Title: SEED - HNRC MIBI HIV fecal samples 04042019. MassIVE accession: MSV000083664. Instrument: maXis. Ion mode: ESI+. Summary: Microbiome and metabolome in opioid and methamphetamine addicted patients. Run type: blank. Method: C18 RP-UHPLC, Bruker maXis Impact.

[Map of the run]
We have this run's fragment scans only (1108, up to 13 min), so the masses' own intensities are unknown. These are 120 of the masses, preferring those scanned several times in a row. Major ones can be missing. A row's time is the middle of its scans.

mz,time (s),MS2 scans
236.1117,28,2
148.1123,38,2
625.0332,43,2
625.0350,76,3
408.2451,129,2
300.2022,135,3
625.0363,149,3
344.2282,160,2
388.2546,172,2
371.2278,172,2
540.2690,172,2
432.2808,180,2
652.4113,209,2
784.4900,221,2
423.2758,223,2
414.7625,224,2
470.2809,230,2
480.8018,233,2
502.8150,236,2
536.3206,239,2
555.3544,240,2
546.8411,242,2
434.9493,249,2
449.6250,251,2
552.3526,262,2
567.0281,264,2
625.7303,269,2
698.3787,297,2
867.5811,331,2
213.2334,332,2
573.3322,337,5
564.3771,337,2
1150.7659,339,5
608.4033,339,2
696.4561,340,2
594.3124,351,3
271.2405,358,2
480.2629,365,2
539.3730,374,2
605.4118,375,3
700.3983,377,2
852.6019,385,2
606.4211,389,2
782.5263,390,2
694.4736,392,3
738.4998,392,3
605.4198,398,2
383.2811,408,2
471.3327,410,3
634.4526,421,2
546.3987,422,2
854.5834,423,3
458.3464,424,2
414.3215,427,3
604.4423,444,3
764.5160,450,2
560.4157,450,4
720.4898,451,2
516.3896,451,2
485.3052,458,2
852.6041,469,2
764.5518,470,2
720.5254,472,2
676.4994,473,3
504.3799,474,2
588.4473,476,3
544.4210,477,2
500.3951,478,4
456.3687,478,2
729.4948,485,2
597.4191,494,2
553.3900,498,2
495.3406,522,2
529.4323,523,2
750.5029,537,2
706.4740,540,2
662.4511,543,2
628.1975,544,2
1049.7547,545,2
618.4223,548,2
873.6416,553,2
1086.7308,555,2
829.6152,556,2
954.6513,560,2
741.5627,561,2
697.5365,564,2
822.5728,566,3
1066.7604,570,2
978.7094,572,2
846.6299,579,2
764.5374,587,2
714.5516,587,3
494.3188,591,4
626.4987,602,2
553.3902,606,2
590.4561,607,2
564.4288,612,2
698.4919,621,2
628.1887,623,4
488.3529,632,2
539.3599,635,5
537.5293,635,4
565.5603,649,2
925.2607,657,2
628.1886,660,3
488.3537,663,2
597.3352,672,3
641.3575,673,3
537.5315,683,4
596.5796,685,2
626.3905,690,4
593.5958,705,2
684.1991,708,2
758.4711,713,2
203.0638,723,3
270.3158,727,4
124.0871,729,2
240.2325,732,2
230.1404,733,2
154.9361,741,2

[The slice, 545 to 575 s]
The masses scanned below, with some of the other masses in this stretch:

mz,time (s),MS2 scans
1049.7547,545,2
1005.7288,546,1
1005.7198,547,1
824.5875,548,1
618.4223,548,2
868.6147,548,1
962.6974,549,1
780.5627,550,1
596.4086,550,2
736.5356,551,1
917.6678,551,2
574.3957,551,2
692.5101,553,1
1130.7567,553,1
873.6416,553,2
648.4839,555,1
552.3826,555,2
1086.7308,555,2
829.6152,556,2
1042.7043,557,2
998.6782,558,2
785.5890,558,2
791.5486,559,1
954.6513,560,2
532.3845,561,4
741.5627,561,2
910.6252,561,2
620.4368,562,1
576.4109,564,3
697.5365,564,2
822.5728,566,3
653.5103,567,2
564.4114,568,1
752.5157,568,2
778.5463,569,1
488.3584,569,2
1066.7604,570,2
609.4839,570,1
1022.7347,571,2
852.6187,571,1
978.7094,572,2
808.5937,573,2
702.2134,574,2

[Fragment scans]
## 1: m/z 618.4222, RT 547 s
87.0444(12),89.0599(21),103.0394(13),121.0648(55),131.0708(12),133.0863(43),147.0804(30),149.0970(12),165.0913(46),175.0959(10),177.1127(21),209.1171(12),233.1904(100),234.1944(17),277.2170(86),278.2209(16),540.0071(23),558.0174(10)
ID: Tentatively CCCCCCCCc1ccc(OCCOCCOCCOCCOCCOCCOCCOCCOC(C)=O)cc1 or a related isomer (C32H56O10, [M+NH4]+).
Chance of each structure for C32H56O10 [M+NH4]+:
  CCCCCCCCc1ccc(OCCOCCOCCOCCOCCOCCOCCOCCOC(C)=O)cc1 0.28
  CC(=O)OCCOCCOCCOCCOCCOCCOCCOCCOc1ccc(C(C)(C)CC(C)(C)C)cc1 (in silico) 0.11
  something else 0.61
Peaks:
  277.2170: C18H29O2+
  209.1171: C12H17O3+
  149.0970: C10H13O+
  121.0648: C8H9O+
  103.0394: C4H7O3+
  89.0599: C4H9O2+
  87.0444: C4H7O2+

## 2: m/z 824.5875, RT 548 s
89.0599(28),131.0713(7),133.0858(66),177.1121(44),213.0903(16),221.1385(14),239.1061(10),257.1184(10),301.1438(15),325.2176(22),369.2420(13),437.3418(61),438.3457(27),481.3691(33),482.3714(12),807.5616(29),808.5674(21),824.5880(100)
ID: Losses from the precursor: NH3 to 807.5616. Fragments with one fitting formula: 89.0599 C4H9O2+. Often a marker: 89.0599 (polyethylene glycol unit); isomers are possible.

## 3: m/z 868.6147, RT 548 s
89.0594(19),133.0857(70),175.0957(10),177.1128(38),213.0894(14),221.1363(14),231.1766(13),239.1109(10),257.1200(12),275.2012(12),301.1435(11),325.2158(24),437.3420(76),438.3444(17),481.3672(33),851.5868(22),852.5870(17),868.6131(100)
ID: Losses from the precursor: NH3 to 851.5868. Fragments with one fitting formula: 89.0594 C4H9O2+. Often a marker: 89.0594 (polyethylene glycol unit); isomers are possible.

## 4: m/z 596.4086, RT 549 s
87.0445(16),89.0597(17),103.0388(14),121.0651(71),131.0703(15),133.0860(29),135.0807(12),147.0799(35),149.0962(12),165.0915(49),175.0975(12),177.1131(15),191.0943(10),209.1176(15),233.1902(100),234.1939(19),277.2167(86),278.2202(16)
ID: Fragments with one fitting formula: 103.0388 C4H7O3+, 89.0597 C4H9O2+, 87.0445 C4H7O2+. Often a marker: 89.0597 (polyethylene glycol unit); isomers are possible.

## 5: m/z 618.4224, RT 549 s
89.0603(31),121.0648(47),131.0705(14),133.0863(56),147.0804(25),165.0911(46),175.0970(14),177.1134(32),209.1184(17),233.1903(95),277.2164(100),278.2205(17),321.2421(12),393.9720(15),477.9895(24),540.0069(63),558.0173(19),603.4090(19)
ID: Ion C32H60NO10+, likely [M+NH4]+ of C32H56O10; structure open. This scan alone may not settle the call.
Chance of each structure for C32H56O10 [M+NH4]+:
  CCCCCCCCc1ccc(OCCOCCOCCOCCOCCOCCOCCOCCOC(C)=O)cc1 0.25
  CC(=O)OCCOCCOCCOCCOCCOCCOCCOCCOc1ccc(C(C)(C)CC(C)(C)C)cc1 (in silico) 0.10
  something else 0.65
Peaks:
  321.2421: C20H33O3+
  277.2164: C18H29O2+
  209.1184: C12H17O3+
  121.0648: C8H9O+
  89.0603: C4H9O2+

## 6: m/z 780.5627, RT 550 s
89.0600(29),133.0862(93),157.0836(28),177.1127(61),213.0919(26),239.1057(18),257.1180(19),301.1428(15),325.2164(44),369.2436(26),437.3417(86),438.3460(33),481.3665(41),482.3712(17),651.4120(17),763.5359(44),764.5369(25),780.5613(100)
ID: Tentative composition C44H78NO10+.
Peaks:
  780.5613: C44H78NO10+ precursor
  764.5369: C43H74NO10+ loss of CH4
  763.5359: C44H75O10+ loss of NH3
  651.4120: C36H59O10+
  369.2436: C24H33O3+
  325.2164: C22H29O2+
  301.1428: C18H21O4+
  257.1180: C16H17O3+
  239.1057: C16H15O2+
  213.0919: C14H13O2+

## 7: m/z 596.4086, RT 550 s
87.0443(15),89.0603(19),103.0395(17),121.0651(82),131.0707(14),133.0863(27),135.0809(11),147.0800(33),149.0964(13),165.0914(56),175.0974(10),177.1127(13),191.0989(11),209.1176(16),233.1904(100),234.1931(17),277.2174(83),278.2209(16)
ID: Fragments with one fitting formula: 103.0395 C4H7O3+, 89.0603 C4H9O2+, 87.0443 C4H7O2+. Often a marker: 89.0603 (polyethylene glycol unit); isomers are possible.

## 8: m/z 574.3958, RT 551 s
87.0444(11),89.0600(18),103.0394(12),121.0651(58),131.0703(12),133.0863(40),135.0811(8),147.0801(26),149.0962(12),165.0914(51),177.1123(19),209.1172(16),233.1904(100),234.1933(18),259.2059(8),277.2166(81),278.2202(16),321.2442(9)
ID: Tentatively CCCCCCCCc1ccc(OCCOCCOCCOCCOCCOCCOCCC(=O)OC)cc1 or a related isomer (C30H52O9, [M+NH4]+).
Chance of each structure for C30H52O9 [M+NH4]+:
  CCCCCCCCc1ccc(OCCOCCOCCOCCOCCOCCOCCC(=O)OC)cc1 0.18
  something else 0.82
Peaks:
  321.2442: C20H33O3+
  277.2166: C18H29O2+
  259.2059: C18H27O+
  209.1172: C12H17O3+
  149.0962: C10H13O+
  135.0811: C9H11O+
  121.0651: C8H9O+
  103.0394: C4H7O3+
  89.0600: C4H9O2+
  87.0444: C4H7O2+

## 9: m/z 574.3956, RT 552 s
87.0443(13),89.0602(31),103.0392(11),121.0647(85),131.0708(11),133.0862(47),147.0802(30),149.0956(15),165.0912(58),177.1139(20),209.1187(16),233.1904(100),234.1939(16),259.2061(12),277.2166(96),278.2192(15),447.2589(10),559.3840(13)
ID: Tentatively CCCCCCCCc1ccc(OCCOCCOCCOCCOCCOCCOCCC(=O)OC)cc1 or a related isomer (C30H52O9, [M+NH4]+).
Chance of each structure for C30H52O9 [M+NH4]+:
  CCCCCCCCc1ccc(OCCOCCOCCOCCOCCOCCOCCC(=O)OC)cc1 0.18
  something else 0.82
Peaks:
  447.2589: C22H39O9+
  277.2166: C18H29O2+
  259.2061: C18H27O+
  209.1187: C12H17O3+
  149.0956: C10H13O+
  121.0647: C8H9O+
  103.0392: C4H7O3+
  89.0602: C4H9O2+
  87.0443: C4H7O2+

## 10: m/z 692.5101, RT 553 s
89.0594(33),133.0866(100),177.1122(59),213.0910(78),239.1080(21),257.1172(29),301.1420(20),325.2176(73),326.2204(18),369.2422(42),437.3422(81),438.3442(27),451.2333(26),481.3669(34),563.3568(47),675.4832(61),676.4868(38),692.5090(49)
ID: Losses from the precursor: NH3 to 675.4832. Fragments with one fitting formula: 89.0594 C4H9O2+. Often a marker: 89.0594 (polyethylene glycol unit); isomers are possible.

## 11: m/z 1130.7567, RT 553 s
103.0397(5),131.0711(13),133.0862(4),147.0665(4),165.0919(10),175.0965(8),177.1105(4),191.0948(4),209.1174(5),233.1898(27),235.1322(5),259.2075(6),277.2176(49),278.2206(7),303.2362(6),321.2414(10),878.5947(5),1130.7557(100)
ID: Appears at about the same time as scan 8, and together they fit one molecule, C30H52O9, as [M+NH4]+ there and [2M+NH4]+ here. That would make the ion C60H108NO18+.
Peaks:
  1130.7557: C60H108NO18+ precursor
  878.5947: C49H84NO12+
  321.2414: C20H33O3+
  277.2176: C18H29O2+
  259.2075: C18H27O+
  235.1322: C14H19O3+
  209.1174: C12H17O3+
  103.0397: C4H7O3+

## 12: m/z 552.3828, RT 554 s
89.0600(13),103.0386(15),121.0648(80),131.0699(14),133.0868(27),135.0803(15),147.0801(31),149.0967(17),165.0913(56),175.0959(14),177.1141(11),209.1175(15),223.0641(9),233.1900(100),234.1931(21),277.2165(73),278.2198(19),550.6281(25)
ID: Fragments with one fitting formula: 103.0386 C4H7O3+, 89.0600 C4H9O2+.

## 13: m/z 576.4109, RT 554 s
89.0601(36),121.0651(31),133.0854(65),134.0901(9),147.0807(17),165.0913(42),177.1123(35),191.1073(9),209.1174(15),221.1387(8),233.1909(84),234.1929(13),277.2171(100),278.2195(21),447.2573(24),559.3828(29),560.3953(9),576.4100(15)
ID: [M+NH4]+ of C30H54O9; best candidate, uncertain: Anapoe-X-114, CC(C)(C)CC(C)(C)c1ccc(OCCOCCOCCOCCOCCOCCOCCOCCO)cc1.
Chance of each structure for C30H54O9 [M+NH4]+:
  Anapoe-X-114, CC(C)(C)CC(C)(C)c1ccc(OCCOCCOCCOCCOCCOCCOCCOCCO)cc1 0.59
  something else 0.41
Peaks:
  576.4100: C30H58NO9+ precursor
  559.3828: C30H55O9+ loss of NH3
  447.2573: C22H39O9+
  277.2171: C18H29O2+
  209.1174: C12H17O3+
  191.1073: C12H15O2+
  121.0651: C8H9O+
  89.0601: C4H9O2+

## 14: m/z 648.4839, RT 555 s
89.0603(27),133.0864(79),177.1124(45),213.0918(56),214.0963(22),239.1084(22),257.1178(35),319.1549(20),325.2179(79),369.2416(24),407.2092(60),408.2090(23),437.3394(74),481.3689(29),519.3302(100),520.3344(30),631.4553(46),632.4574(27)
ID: Losses from the precursor: NH3 to 631.4553. Fragments with one fitting formula: 89.0603 C4H9O2+. Often a marker: 89.0603 (polyethylene glycol unit); isomers are possible.

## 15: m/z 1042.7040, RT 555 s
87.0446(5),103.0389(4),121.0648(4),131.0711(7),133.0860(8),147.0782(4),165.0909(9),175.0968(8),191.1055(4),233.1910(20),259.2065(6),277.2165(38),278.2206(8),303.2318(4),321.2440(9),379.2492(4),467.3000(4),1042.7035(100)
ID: Fragments with one fitting formula: 103.0389 C4H7O3+, 87.0446 C4H7O2+.

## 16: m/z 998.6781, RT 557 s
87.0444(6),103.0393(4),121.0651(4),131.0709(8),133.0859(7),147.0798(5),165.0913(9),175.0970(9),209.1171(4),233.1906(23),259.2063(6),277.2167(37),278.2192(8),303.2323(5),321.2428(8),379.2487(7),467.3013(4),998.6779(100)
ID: Fragments with one fitting formula: 103.0393 C4H7O3+, 87.0444 C4H7O2+.

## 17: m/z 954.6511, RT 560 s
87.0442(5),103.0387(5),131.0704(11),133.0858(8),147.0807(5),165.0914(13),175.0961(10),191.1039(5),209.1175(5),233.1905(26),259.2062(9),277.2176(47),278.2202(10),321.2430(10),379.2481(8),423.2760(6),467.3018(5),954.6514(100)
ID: Fragments with one fitting formula: 103.0387 C4H7O3+, 87.0442 C4H7O2+.

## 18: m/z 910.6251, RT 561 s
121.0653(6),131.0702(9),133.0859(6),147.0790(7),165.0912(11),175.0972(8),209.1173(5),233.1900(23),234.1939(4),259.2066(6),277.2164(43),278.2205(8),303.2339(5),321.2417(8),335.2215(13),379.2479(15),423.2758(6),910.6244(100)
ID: Unassigned.

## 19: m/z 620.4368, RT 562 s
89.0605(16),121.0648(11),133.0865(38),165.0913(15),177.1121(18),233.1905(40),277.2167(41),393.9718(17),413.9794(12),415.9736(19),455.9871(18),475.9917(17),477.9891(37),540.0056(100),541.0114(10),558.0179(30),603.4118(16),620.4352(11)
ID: Composition C32H62NO10+; not identified further. Some main peaks are unassigned, so the spectrum may be mixed.

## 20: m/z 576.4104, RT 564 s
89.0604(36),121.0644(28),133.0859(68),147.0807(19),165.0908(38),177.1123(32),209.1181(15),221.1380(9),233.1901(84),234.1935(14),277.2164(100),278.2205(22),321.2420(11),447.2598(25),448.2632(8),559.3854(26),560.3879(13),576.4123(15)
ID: [M+NH4]+ of C30H54O9; best candidate, uncertain: Anapoe-X-114, CC(C)(C)CC(C)(C)c1ccc(OCCOCCOCCOCCOCCOCCOCCOCCO)cc1. Likely class: Benzene and substituted derivatives.
Chance of each structure for C30H54O9 [M+NH4]+:
  Anapoe-X-114, CC(C)(C)CC(C)(C)c1ccc(OCCOCCOCCOCCOCCOCCOCCOCCO)cc1 0.59
  something else 0.41
Peaks:
  576.4123: C30H58NO9+ precursor
  559.3854: C30H55O9+ loss of NH3
  447.2598: C22H39O9+
  277.2164: C18H29O2+
  209.1181: C12H17O3+
  121.0644: C8H9O+
  89.0604: C4H9O2+

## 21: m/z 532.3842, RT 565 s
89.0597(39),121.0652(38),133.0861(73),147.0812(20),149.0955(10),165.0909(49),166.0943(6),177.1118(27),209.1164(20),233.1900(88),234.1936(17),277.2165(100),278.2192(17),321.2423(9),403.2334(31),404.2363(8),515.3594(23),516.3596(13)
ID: [M+NH4]+ of C28H50O8, probably CC(C)(C)CC(C)(C)c1ccc(OCCOCCOCCOCCOCCOCCOCCO)cc1. Likely class: Benzene and substituted derivatives.
Chance of each structure for C28H50O8 [M+NH4]+:
  CC(C)(C)CC(C)(C)c1ccc(OCCOCCOCCOCCOCCOCCOCCO)cc1 0.76
  something else 0.24
Peaks:
  515.3594: C28H51O8+ loss of NH3
  403.2334: C20H35O8+ (piece *c1ccc(OCCOCCOCCOCCOCCOCCOCCO)cc1)
  277.2165: C18H29O2+ (piece *CCOCCOc1ccc(C(C)(C)CC(C)(C)C)cc1)
  209.1164: C12H17O3+
  149.0955: C10H13O+
  121.0652: C8H9O+

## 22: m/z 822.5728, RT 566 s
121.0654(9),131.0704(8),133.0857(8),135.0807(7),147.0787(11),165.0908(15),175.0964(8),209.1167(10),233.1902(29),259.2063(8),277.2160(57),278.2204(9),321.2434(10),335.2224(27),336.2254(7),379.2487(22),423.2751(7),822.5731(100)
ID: Unassigned.

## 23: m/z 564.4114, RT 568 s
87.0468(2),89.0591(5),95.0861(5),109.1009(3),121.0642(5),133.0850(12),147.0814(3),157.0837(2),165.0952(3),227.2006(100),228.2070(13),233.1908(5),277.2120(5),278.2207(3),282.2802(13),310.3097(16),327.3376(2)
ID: Tentative composition C29H58NO9+.
Chance of each structure:
  CCCCCCCCCCCC(=O)OCCOCCOCCOCCOCCOCCNC(=O)OC(C)(C)C as [M+H]+ 0.07
  C#CCOCCOCCOCCOCCOCCOCCOCCOC(=O)CCCCCCCCCCC as [M+NH4]+ 0.03
  something else 0.90
Peaks:
  310.3097: C20H40NO+
  282.2802: C18H36NO+
  227.2006: C14H27O2+
  121.0642: C8H9O+
  95.0861: C7H11+
  89.0591: C4H9O2+

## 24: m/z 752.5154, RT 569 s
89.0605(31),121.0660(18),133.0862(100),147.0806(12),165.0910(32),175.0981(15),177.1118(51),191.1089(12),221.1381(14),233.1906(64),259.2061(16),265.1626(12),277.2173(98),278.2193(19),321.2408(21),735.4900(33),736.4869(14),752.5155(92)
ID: Tentatively CC(C)(C)CC(C)(C)c1ccc(OCCOCCOCCOCCOCCOCCOCCOCCOCCOCCOCCOCCO)cc1 or a related isomer (C38H70O13, [M+NH4]+).
Chance of each structure for C38H70O13 [M+NH4]+:
  CC(C)(C)CC(C)(C)c1ccc(OCCOCCOCCOCCOCCOCCOCCOCCOCCOCCOCCOCCO)cc1 0.30
  CCCCCCCCc1ccc(OCCOCCOCCOCCOCCOCCOCCOCCOCCOCCOCCOCCO)cc1 0.12
  something else 0.58
Peaks:
  752.5155: C38H74NO13+ precursor
  736.4869: C37H70NO13+ loss of CH4
  735.4900: C38H71O13+ loss of NH3
  321.2408: C20H33O3+
  277.2173: C18H29O2+
  259.2061: C18H27O+
  191.1089: C12H15O2+
  121.0660: C8H9O+
  89.0605: C4H9O2+

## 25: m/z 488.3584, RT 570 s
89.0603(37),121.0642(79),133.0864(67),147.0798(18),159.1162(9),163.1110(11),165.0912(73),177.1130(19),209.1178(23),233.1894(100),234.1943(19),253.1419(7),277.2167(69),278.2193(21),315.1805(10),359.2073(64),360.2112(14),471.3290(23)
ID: Tentatively CC(C)(C)CC(C)(C)c1ccc(OCCOCCOCCOCCOCCOCCO)cc1 or a related isomer (C26H46O7, [M+NH4]+). Likely class: Benzene and substituted derivatives.
Chance of each structure for C26H46O7 [M+NH4]+:
  CC(C)(C)CC(C)(C)c1ccc(OCCOCCOCCOCCOCCOCCO)cc1 0.40
  something else 0.60
Peaks:
  471.3290: C26H47O7+ loss of NH3
  359.2073: C18H31O7+
  315.1805: C16H27O6+
  253.1419: C14H21O4+
  209.1178: C12H17O3+
  163.1110: C11H15O+
  159.1162: C12H15+
  121.0642: C8H9O+

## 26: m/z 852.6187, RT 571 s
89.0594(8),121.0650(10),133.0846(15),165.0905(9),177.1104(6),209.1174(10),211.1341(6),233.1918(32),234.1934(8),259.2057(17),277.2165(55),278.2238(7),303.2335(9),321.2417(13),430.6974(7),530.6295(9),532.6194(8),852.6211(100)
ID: Ion C48H86NO11+, likely [M+NH4]+ of C48H82O11; structure open.
Chance of each structure for C48H82O11 [M+NH4]+:
  CCCCCCCCc1ccc(OCCOCCOCCOCCOCCOCCOCCOCCOCCOCCOc2ccc(CCCCCCCC)cc2)cc1 0.20
  something else 0.80
Peaks:
  852.6211: C48H86NO11+ precursor
  321.2417: C20H33O3+
  303.2335: C20H31O2+
  277.2165: C18H29O2+
  259.2057: C18H27O+
  211.1341: C12H19O3+
  209.1174: C12H17O3+
  121.0650: C8H9O+

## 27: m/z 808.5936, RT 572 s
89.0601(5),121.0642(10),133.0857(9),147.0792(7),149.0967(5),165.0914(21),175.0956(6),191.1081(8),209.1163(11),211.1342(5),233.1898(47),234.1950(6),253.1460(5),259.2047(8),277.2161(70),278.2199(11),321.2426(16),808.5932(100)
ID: Tentatively CCCCCCCCc1ccc(OCCOCCOCCOCCOCCOCCOCCOCCOCCOc2ccc(CCCCCCCC)cc2)cc1 or a related isomer (C46H78O10, [M+NH4]+).
Chance of each structure for C46H78O10 [M+NH4]+:
  CCCCCCCCc1ccc(OCCOCCOCCOCCOCCOCCOCCOCCOCCOc2ccc(CCCCCCCC)cc2)cc1 0.26
  something else 0.74
Peaks:
  808.5932: C46H82NO10+ precursor
  321.2426: C20H33O3+
  277.2161: C18H29O2+
  259.2047: C18H27O+
  253.1460: C14H21O4+
  211.1342: C12H19O3+
  209.1163: C12H17O3+
  191.1081: C12H15O2+
  149.0967: C10H13O+
  121.0642: C8H9O+

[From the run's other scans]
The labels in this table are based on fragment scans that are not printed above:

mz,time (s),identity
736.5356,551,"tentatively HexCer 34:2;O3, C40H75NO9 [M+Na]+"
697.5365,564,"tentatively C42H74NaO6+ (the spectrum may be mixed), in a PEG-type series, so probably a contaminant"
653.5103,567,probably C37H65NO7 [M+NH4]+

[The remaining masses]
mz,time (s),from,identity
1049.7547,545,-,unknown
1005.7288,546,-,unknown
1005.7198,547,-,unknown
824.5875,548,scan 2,unknown
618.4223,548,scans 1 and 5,"tentatively CCCCCCCCc1ccc(OCCOCCOCCOCCOCCOCCOCCOCCOC(C)=O)cc1 or an isomer, C32H56O10 [M+NH4]+, usually a lab contaminant"
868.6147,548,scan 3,unknown
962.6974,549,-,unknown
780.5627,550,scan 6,tentatively C44H78NO10+
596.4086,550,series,"likely an ethoxylated polymer, in a series 44.026 Da apart in neutral mass"
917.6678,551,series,"likely an ethoxylated polymer, in a series 44.026 Da apart in neutral mass"
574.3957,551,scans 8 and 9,"tentatively CCCCCCCCc1ccc(OCCOCCOCCOCCOCCOCCOCCC(=O)OC)cc1 or an isomer, C30H52O9 [M+NH4]+, usually a lab contaminant"
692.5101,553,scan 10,unknown
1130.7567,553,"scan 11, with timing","probably [2M+NH4]+ of the molecule that gives 574.3957 (C30H52O9), usually a lab contaminant"
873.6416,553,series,"likely an ethoxylated polymer, in a series 44.026 Da apart in neutral mass"
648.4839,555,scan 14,unknown
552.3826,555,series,"likely an ethoxylated polymer, in a series 44.026 Da apart in neutral mass"
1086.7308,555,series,"likely an ethoxylated polymer, in a series 44.026 Da apart in neutral mass"
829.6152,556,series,"likely an ethoxylated polymer, in a series 44.026 Da apart in neutral mass"
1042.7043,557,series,"likely an ethoxylated polymer, in a series 44.026 Da apart in neutral mass"
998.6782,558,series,"likely an ethoxylated polymer, in a series 44.026 Da apart in neutral mass"
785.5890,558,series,"likely an ethoxylated polymer, in a series 44.026 Da apart in neutral mass"
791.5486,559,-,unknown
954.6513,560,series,"likely an ethoxylated polymer, in a series 44.026 Da apart in neutral mass"
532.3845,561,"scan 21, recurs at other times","likely CC(C)(C)CC(C)(C)c1ccc(OCCOCCOCCOCCOCCOCCOCCO)cc1, C28H50O8 [M+NH4]+, usually a lab contaminant (perhaps background, or a peak's tail)"
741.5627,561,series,"likely an ethoxylated polymer, in a series 44.026 Da apart in neutral mass"
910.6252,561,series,"likely an ethoxylated polymer, in a series 44.026 Da apart in neutral mass"
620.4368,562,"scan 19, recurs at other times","probably C32H62NO10+ (the spectrum may be mixed) (perhaps background, or a peak's tail)"
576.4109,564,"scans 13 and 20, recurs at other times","tentatively Anapoe-X-114, C30H54O9 [M+NH4]+, usually a lab contaminant (perhaps background, or a peak's tail)"
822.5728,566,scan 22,unknown
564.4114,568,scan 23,tentatively C29H58NO9+
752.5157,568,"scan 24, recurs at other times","tentatively CC(C)(C)CC(C)(C)c1ccc(OCCOCCOCCOCCOCCOCCOCCOCCOCCOCCOCCOCCO)cc1 or an isomer, C38H70O13 [M+NH4]+, usually a lab contaminant (perhaps background, or a peak's tail)"
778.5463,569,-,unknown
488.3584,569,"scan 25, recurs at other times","tentatively CC(C)(C)CC(C)(C)c1ccc(OCCOCCOCCOCCOCCOCCO)cc1 or an isomer, C26H46O7 [M+NH4]+, usually a lab contaminant (perhaps background, or a peak's tail)"
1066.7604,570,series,"likely an ethoxylated polymer, in a series 44.026 Da apart in neutral mass"
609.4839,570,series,"likely an ethoxylated polymer, in a series 44.026 Da apart in neutral mass"
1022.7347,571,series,"likely an ethoxylated polymer, in a series 44.026 Da apart in neutral mass"
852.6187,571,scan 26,probably C48H82O11 [M+NH4]+
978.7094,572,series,"likely an ethoxylated polymer, in a series 44.026 Da apart in neutral mass"
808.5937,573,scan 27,"tentatively CCCCCCCCc1ccc(OCCOCCOCCOCCOCCOCCOCCOCCOCCOc2ccc(CCCCCCCC)cc2)cc1 or an isomer, C46H78O10 [M+NH4]+, usually a lab contaminant"
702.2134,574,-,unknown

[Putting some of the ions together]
- At 551 s, 2 masses probably come from one molecule, tentatively CCCCCCCCc1ccc(OCCOCCOCCOCCOCCOCCOCCC(=O)OC)cc1 or an isomer (C30H52O9), usually a lab contaminant: 574.3957 [M+NH4]+ and 1130.7567 [2M+NH4]+.